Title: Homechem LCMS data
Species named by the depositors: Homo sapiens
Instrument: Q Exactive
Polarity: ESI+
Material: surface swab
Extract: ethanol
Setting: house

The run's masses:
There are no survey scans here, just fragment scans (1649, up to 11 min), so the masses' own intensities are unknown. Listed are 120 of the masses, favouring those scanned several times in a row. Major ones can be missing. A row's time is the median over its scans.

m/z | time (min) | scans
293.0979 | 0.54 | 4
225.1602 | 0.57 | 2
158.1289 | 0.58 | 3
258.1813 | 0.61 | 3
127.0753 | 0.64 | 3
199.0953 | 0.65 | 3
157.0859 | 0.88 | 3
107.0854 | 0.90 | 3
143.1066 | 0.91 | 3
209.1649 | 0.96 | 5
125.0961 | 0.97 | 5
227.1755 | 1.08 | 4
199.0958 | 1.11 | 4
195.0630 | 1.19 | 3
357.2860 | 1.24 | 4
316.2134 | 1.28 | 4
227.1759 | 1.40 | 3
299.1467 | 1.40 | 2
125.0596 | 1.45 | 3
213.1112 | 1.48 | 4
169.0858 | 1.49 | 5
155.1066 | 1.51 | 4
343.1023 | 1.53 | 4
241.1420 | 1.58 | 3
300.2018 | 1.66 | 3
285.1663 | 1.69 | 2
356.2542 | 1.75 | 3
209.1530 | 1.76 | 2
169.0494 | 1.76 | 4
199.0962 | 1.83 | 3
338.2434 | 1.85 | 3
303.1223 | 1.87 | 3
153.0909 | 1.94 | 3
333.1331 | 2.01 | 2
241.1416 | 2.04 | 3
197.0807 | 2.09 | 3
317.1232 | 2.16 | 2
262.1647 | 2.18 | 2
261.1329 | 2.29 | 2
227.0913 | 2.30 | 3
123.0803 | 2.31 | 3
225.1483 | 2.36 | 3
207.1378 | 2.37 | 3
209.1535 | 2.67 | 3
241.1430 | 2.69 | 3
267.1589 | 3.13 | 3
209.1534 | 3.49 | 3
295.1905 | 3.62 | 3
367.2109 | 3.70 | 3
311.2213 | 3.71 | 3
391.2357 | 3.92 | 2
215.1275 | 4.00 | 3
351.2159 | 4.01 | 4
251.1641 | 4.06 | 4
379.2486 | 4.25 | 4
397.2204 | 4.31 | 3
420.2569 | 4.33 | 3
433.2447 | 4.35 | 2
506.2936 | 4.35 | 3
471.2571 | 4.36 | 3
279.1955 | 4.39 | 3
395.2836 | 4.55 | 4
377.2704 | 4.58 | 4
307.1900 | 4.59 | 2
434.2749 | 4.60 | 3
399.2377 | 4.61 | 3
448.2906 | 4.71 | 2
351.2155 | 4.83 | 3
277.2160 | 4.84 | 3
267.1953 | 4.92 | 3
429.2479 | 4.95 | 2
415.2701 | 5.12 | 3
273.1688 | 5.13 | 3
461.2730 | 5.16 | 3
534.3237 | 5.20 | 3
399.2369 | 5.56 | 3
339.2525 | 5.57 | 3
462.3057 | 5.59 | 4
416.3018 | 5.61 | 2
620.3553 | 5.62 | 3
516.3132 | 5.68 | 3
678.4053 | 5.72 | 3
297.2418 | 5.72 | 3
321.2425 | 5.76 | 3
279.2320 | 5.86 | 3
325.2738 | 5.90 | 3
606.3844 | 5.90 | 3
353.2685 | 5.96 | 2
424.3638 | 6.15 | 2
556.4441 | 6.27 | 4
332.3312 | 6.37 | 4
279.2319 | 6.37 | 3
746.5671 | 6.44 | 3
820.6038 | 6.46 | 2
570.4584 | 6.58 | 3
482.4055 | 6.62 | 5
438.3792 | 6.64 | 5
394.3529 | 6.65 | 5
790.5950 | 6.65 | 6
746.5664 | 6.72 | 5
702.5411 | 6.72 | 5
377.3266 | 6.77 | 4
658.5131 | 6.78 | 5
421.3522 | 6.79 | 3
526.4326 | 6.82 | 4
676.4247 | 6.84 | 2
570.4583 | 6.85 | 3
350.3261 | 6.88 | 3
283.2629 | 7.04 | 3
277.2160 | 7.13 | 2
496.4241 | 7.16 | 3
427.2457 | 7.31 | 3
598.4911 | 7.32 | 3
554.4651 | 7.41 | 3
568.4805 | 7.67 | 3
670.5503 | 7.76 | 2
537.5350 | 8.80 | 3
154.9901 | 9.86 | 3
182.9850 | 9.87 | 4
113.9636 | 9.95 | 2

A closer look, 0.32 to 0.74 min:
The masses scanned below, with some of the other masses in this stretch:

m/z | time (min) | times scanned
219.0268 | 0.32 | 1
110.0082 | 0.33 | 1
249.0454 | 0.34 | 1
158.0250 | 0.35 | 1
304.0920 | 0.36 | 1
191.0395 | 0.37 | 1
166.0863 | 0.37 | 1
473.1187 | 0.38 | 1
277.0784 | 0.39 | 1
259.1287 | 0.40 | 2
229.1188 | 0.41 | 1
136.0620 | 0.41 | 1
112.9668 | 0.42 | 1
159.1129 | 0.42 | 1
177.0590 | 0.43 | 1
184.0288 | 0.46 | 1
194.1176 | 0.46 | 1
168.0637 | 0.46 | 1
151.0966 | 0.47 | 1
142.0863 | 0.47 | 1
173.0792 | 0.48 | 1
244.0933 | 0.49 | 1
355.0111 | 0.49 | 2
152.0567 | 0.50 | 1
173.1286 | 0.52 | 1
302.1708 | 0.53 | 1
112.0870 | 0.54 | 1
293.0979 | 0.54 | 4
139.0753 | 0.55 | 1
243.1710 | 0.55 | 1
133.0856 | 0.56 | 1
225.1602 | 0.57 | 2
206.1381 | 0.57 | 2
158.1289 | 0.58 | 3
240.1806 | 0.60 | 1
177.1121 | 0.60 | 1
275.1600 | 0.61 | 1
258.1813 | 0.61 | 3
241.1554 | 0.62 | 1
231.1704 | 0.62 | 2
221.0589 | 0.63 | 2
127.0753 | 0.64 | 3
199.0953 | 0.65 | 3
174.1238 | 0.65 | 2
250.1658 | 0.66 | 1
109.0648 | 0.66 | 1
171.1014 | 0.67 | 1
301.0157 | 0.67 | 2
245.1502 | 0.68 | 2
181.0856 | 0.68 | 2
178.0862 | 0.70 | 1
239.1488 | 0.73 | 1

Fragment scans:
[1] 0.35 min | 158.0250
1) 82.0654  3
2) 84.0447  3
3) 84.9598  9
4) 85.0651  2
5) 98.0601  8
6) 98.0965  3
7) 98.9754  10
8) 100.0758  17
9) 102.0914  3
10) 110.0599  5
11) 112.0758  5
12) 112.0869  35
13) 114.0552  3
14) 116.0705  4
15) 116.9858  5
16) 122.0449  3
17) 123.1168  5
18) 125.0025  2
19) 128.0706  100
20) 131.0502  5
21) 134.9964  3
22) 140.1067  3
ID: Formula: undetermined. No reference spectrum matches.

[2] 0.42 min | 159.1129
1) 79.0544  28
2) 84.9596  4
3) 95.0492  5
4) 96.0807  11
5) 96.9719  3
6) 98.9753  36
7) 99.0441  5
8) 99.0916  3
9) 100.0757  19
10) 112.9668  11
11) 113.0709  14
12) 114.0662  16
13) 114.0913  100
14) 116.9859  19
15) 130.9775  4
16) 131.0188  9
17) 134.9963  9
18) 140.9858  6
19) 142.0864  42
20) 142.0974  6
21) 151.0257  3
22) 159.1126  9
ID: Ion C7H15N2O2+, likely [M+H]+ of C7H14N2O2; structure open. Estimated probability 0.84.
Fragment ions: 159.1126 C7H15N2O2+ precursor; 142.0864 C7H12NO2+ (NH3 lost); 114.0913 C6H12NO+ (CH3NO lost); 113.0709 C5H9N2O+ (C2H6O lost); 100.0757 C5H10NO+ (C2H5NO lost); 99.0441 C5H7O2+ (C2H8N2 lost); 96.0807 C6H10N+ (CH5NO2 lost); 95.0492 C6H7O+; 79.0544 C6H7+

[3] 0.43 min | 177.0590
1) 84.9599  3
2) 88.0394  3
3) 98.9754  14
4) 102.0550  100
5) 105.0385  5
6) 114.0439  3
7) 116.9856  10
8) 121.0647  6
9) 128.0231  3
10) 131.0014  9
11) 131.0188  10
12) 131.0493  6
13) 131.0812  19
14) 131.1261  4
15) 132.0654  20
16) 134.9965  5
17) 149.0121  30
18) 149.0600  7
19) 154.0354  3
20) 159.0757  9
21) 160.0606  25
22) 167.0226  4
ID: Formula: undetermined. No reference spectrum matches.

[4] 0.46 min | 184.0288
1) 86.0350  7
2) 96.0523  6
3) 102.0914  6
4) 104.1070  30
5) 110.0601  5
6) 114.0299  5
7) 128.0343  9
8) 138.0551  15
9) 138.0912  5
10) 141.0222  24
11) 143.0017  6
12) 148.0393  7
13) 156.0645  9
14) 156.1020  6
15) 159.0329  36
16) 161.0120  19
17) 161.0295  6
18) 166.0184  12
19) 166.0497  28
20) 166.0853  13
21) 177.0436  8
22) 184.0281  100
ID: Precursor loses H2O to 166.0184, HNCO to 141.0222. Fragments with one fitting formula: 138.0551 C7H8NO2+, 110.0601 C6H8NO+. Formula: undetermined. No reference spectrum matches.

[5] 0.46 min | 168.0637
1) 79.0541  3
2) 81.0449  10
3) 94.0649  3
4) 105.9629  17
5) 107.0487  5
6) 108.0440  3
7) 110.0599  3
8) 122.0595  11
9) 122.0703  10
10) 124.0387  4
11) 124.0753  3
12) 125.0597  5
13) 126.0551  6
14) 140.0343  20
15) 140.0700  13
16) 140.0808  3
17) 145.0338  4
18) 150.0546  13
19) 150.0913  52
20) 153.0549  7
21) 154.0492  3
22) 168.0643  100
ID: Fragments with one fitting formula: 140.0343 C6H6NO3+, 126.0551 C6H8NO2+, 125.0597 C7H9O2+, 110.0599 C6H8NO+, 94.0649 C6H8N+, 79.0541 C6H7+. Formula: undetermined. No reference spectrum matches.

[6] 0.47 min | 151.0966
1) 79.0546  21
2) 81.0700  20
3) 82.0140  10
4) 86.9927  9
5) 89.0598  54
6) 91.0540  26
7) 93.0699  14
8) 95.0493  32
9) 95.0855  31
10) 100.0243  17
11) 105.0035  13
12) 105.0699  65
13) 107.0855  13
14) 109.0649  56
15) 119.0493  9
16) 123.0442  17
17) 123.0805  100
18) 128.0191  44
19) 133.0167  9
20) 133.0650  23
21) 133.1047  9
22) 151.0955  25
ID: Tentative composition C6H15O4+.

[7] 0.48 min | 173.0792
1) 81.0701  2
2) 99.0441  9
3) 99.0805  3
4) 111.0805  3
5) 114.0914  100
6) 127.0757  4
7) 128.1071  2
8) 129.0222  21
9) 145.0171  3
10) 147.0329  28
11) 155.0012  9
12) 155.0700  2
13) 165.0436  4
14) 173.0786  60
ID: Tentative composition C6H14NaO4+. Another ion of the same compound would help confirm this. Much of the strong signal is not assigned to this ion.

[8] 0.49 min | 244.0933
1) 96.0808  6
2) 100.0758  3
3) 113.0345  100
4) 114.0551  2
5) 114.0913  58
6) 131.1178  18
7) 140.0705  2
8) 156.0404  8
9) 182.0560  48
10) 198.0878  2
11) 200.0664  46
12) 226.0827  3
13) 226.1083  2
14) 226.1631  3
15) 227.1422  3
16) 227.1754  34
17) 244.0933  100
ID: Tentative composition C9H14N3O5+. Estimated probability 0.77.
Fragment ions: 244.0933 C9H14N3O5+ precursor; 200.0664 C7H10N3O4+ (C2H4O lost); 182.0560 C7H8N3O3+ (C2H6O2 lost); 156.0404 C5H6N3O3+ (C4H8O2 lost); 114.0913 C6H12NO+; 113.0345 C4H5N2O2+; 96.0808 C6H10N+

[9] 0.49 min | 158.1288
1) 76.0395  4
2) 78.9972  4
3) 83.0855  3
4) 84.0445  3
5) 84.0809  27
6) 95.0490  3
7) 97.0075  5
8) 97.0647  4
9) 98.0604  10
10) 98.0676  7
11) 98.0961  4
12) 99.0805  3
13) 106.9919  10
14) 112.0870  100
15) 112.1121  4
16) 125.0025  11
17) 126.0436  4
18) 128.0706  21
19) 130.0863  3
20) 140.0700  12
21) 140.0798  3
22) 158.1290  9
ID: Tentative composition C7H16N3O+. Estimated probability 0.81.
Fragment ions: 158.1290 C7H16N3O+ precursor; 112.0870 C5H10N3+ (C2H6O lost); 98.0604 C5H8NO+ (C2H8N2 lost); 84.0809 C5H10N+ (C2H6N2O lost)

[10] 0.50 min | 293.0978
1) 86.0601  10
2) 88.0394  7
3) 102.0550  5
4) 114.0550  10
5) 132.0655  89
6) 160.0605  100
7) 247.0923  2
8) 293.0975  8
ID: EDTA, C10H16N2O8, [M+H]+, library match (level 2). SMILES O=C(O)CN(CCN(CC(=O)O)CC(=O)O)CC(=O)O.
Fragment ions: 293.0975 C10H17N2O8+ precursor; 247.0923 C9H15N2O6+ (CH2O2 lost); 160.0605 C6H10NO4+ from *CCN(CC(=O)O)CC(=O)O; 132.0655 C5H10NO3+; 114.0550 C5H8NO2+; 102.0550 C4H8NO2+; 88.0394 C3H6NO2+; 86.0601 C4H8NO+

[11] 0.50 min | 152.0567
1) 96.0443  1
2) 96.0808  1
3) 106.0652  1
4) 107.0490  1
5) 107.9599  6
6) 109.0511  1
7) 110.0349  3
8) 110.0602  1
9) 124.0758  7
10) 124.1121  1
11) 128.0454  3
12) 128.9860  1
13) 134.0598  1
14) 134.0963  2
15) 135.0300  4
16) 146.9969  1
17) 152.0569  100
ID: Ion formula C5H6N5O+; adduct and structure open.

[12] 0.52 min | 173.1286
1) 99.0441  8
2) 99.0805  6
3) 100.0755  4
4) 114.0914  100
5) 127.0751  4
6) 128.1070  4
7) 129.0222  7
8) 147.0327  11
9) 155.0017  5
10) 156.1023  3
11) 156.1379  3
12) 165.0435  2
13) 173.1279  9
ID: Ion C8H17N2O2+, likely [M+H]+ of C8H16N2O2; structure open. Estimated probability 0.90.
Fragment ions: 173.1279 C8H17N2O2+ precursor; 114.0914 C6H12NO+ (C2H5NO lost); 99.0805 C6H11O+ (C2H6N2O lost); 99.0441 C5H7O2+ (C3H10N2 lost)

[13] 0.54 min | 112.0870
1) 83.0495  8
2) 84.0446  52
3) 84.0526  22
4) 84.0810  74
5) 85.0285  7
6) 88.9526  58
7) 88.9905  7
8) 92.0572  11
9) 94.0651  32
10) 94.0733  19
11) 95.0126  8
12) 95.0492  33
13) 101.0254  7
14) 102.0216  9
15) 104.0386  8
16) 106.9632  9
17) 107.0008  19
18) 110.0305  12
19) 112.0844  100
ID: Ion C5H10N3+, likely [M+H]+ of C5H9N3; structure open.

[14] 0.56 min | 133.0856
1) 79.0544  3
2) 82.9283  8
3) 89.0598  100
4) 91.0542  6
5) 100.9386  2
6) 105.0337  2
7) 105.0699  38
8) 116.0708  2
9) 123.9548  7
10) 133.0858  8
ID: Ion formula C6H13O3+; adduct and structure open. Estimated probability 0.99.
Fragment ions: 133.0858 C6H13O3+ precursor; 89.0598 C4H9O2+ (C2H4O lost)

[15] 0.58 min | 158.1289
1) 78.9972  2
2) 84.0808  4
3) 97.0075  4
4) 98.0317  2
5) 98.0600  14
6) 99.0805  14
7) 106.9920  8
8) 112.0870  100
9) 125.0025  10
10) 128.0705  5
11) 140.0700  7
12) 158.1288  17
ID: Ion formula C7H16N3O+; adduct and structure open. Estimated probability 0.98.
Fragment ions: 158.1288 C7H16N3O+ precursor; 112.0870 C5H10N3+ (C2H6O lost); 99.0805 C6H11O+ (CH5N3 lost); 98.0600 C5H8NO+ (C2H8N2 lost); 84.0808 C5H10N+ (C2H6N2O lost)

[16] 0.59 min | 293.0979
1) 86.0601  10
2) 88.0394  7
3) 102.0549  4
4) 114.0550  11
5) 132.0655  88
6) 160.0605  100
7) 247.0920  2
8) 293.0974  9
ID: EDTA, C10H16N2O8, [M+H]+, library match (level 2). SMILES N(CCN(CC(=O)O)CC(=O)O)(CC(=O)O)CC(=O)O.
Fragment ions: 293.0974 C10H17N2O8+ precursor; 247.0920 C9H15N2O6+ (CH2O2 lost); 160.0605 C6H10NO4+ from *CCN(CC(=O)O)CC(=O)O; 132.0655 C5H10NO3+; 114.0550 C5H8NO2+; 102.0549 C4H8NO2+; 88.0394 C3H6NO2+; 86.0601 C4H8NO+

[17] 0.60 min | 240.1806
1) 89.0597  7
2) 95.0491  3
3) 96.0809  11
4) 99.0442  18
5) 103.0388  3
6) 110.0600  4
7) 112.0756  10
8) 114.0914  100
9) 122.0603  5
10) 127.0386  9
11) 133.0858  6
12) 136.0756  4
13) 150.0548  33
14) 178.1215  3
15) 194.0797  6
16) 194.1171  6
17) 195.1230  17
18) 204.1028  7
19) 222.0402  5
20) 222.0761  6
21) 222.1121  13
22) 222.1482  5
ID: Ion formula C10H26NO5+; adduct and structure open. Estimated probability 0.97. Likely class: Organooxygen compounds. This scan alone may not settle the call.
Fragment ions: 195.1230 C8H19O5+ (C2H7N lost); 99.0442 C5H7O2+; 89.0597 C4H9O2+

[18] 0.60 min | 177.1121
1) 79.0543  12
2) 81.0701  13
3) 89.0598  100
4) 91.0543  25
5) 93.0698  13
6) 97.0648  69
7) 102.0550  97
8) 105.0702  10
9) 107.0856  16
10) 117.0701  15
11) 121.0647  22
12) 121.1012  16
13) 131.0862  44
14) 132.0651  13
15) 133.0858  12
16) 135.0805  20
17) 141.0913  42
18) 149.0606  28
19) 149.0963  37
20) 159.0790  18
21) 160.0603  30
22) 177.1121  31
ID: Ion formula C8H17O4+; adduct and structure open.

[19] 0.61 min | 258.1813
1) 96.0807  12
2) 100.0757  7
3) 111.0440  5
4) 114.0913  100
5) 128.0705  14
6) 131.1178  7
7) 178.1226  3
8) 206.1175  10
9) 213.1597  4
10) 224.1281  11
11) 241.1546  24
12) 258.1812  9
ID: Ion C12H24N3O3+, likely [M+H]+ of C12H23N3O3; structure open. Estimated probability 0.97. Likely class: Fatty Acyls.
Ranked candidates for C12H23N3O3 [M+H]+: NC(=O)CCCCCNC(=O)CCCCC(N)=O (in silico) 18%; not listed 82%
Fragment ions: 258.1812 C12H24N3O3+ precursor; 241.1546 C12H21N2O3+ (NH3 lost); 131.1178 C6H15N2O+; 128.0705 C6H10NO2+; 114.0913 C6H12NO+; 111.0440 C6H7O2+; 100.0757 C5H10NO+; 96.0807 C6H10N+

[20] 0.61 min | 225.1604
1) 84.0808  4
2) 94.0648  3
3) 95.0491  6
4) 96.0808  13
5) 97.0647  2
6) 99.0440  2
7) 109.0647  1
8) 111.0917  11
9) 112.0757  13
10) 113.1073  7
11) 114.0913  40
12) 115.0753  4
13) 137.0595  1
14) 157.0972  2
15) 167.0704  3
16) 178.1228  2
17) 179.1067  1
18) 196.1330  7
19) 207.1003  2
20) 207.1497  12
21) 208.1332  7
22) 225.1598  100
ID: Ion formula C12H21N2O2+; adduct and structure open. Estimated probability 0.98.
Fragment ions: 225.1598 C12H21N2O2+ precursor; 208.1332 C12H18NO2+ (NH3 lost); 207.1497 C12H19N2O+ (H2O lost); 196.1330 C11H18NO2+ (CH3N lost); 178.1228 C11H16NO+ (CH5NO lost); 157.0972 C7H13N2O2+ (C5H8 lost); 115.0753 C6H11O2+; 114.0913 C6H12NO+; 113.1073 C6H13N2+; 112.0757 C6H10NO+; 111.0917 C6H11N2+; 99.0440 C5H7O2+; 97.0647 C6H9O+; 96.0808 C6H10N+; 95.0491 C6H7O+; 94.0648 C6H8N+; 84.0808 C5H10N+

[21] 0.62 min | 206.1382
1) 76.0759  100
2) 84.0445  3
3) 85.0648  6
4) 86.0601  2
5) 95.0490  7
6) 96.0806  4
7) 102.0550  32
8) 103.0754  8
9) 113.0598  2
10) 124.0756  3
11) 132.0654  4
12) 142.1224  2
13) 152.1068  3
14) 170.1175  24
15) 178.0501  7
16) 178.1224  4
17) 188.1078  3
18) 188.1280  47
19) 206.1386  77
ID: C9H19NO4, seen as [M+H]+. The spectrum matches Dexpanthenol, CC(C)(CO)C(O)C(=O)NCCCO (MSI level 2).
Fragment ions: 206.1386 C9H20NO4+ precursor; 188.1280 C9H18NO3+ (H2O lost); 170.1175 C9H16NO2+ (2 H2O lost); 152.1068 C9H14NO+ (3 H2O lost); 142.1224 C8H16NO+ (CH2O2 + H2O lost); 124.0756 C7H10NO+; 113.0598 C6H9O2+; 103.0754 C5H11O2+ from *C(O)C(C)(C)CO; 102.0550 C4H8NO2+ from *C(=O)NCCCO; 95.0490 C6H7O+; 86.0601 C4H8NO+; 85.0648 C5H9O+; 84.0445 C4H6NO+; 76.0759 C3H10NO+

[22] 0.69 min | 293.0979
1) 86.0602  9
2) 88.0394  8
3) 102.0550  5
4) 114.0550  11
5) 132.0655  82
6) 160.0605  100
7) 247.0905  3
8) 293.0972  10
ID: Neutral formula C10H16N2O8 ([M+H]+); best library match EDTA, SMILES N(CCN(CC(=O)O)CC(=O)O)(CC(=O)O)CC(=O)O.
Fragment ions: 293.0972 C10H17N2O8+ precursor; 160.0605 C6H10NO4+ from *CCN(CC(=O)O)CC(=O)O; 132.0655 C5H10NO3+; 114.0550 C5H8NO2+; 102.0550 C4H8NO2+; 88.0394 C3H6NO2+; 86.0602 C4H8NO+

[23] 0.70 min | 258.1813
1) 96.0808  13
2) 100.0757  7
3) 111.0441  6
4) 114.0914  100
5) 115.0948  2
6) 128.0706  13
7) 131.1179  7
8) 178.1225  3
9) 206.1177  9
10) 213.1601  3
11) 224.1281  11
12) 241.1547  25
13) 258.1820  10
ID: Ion C12H24N3O3+, likely [M+H]+ of C12H23N3O3; structure open. Estimated probability 0.97. Likely class: Fatty Acyls.
Ranked candidates for C12H23N3O3 [M+H]+: NC(=O)CCCCCNC(=O)CCCCC(N)=O (in silico) 18%; not listed 82%
Fragment ions: 258.1820 C12H24N3O3+ precursor; 241.1547 C12H21N2O3+ (NH3 lost); 131.1179 C6H15N2O+; 128.0706 C6H10NO2+; 114.0914 C6H12NO+; 111.0441 C6H7O2+; 100.0757 C5H10NO+; 96.0808 C6H10N+

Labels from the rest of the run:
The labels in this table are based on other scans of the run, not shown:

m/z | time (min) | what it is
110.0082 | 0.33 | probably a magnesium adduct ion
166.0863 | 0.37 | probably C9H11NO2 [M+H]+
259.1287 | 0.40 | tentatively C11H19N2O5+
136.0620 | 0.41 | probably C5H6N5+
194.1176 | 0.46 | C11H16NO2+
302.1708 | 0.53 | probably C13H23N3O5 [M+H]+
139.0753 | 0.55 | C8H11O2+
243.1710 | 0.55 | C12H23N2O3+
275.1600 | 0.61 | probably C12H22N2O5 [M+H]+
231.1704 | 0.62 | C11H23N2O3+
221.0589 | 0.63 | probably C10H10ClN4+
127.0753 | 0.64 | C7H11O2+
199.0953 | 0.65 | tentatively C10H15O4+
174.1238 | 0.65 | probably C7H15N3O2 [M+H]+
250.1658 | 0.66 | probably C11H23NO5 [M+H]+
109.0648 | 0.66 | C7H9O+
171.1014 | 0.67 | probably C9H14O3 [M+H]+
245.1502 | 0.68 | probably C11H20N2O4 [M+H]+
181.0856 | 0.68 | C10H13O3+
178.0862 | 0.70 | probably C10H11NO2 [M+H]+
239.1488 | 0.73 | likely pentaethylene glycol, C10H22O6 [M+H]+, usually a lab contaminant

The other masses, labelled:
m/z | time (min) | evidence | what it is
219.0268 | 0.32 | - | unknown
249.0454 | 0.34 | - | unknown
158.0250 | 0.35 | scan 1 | unknown
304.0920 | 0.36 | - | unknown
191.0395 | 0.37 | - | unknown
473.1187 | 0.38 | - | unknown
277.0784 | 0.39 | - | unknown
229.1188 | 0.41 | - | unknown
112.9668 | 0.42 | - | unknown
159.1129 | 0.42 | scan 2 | probably C7H14N2O2 [M+H]+
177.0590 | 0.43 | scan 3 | unknown
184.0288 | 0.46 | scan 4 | unknown
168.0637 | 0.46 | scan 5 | unknown
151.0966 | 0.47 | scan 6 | tentatively C6H15O4+
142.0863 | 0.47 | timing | probably [M+H-NH3]+ of the molecule that gives 159.1129 (C7H14N2O2)
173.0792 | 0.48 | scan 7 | tentatively C6H14NaO4+ (the spectrum may be mixed)
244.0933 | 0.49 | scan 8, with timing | tentatively C9H14N3O5+, though it may just be [M+K]+ of the molecule that gives 206.1381 (putatively Dexpanthenol)
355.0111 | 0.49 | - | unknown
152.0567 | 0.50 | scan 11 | probably C5H6N5O+
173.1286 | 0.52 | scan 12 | probably C8H16N2O2 [M+H]+
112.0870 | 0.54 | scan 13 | probably C5H9N3 [M+H]+
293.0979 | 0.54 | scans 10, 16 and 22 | putatively EDTA, C10H16N2O8 [M+H]+, usually a lab contaminant
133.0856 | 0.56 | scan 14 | C6H13O3+
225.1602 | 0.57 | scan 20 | C12H21N2O2+
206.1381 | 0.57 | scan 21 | putatively Dexpanthenol, C9H19NO4 [M+H]+
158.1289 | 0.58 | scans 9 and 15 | tentatively C7H16N3O+
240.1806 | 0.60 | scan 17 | probably C10H26NO5+
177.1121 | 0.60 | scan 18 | probably C8H17O4+
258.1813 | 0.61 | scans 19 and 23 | probably C12H23N3O3 [M+H]+
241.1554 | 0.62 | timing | probably [M+H-NH3]+ of the molecule that gives 258.1813 (C12H23N3O3)
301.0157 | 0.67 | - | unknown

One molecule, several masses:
- At 0.42 min, 2 masses probably come from one molecule, C7H14N2O2: 159.1129 [M+H]+ and 142.0863 [M+H-NH3]+.
- At 0.61 min, 2 masses probably come from one molecule, C12H23N3O3: 258.1813 [M+H]+ and 241.1554 [M+H-NH3]+.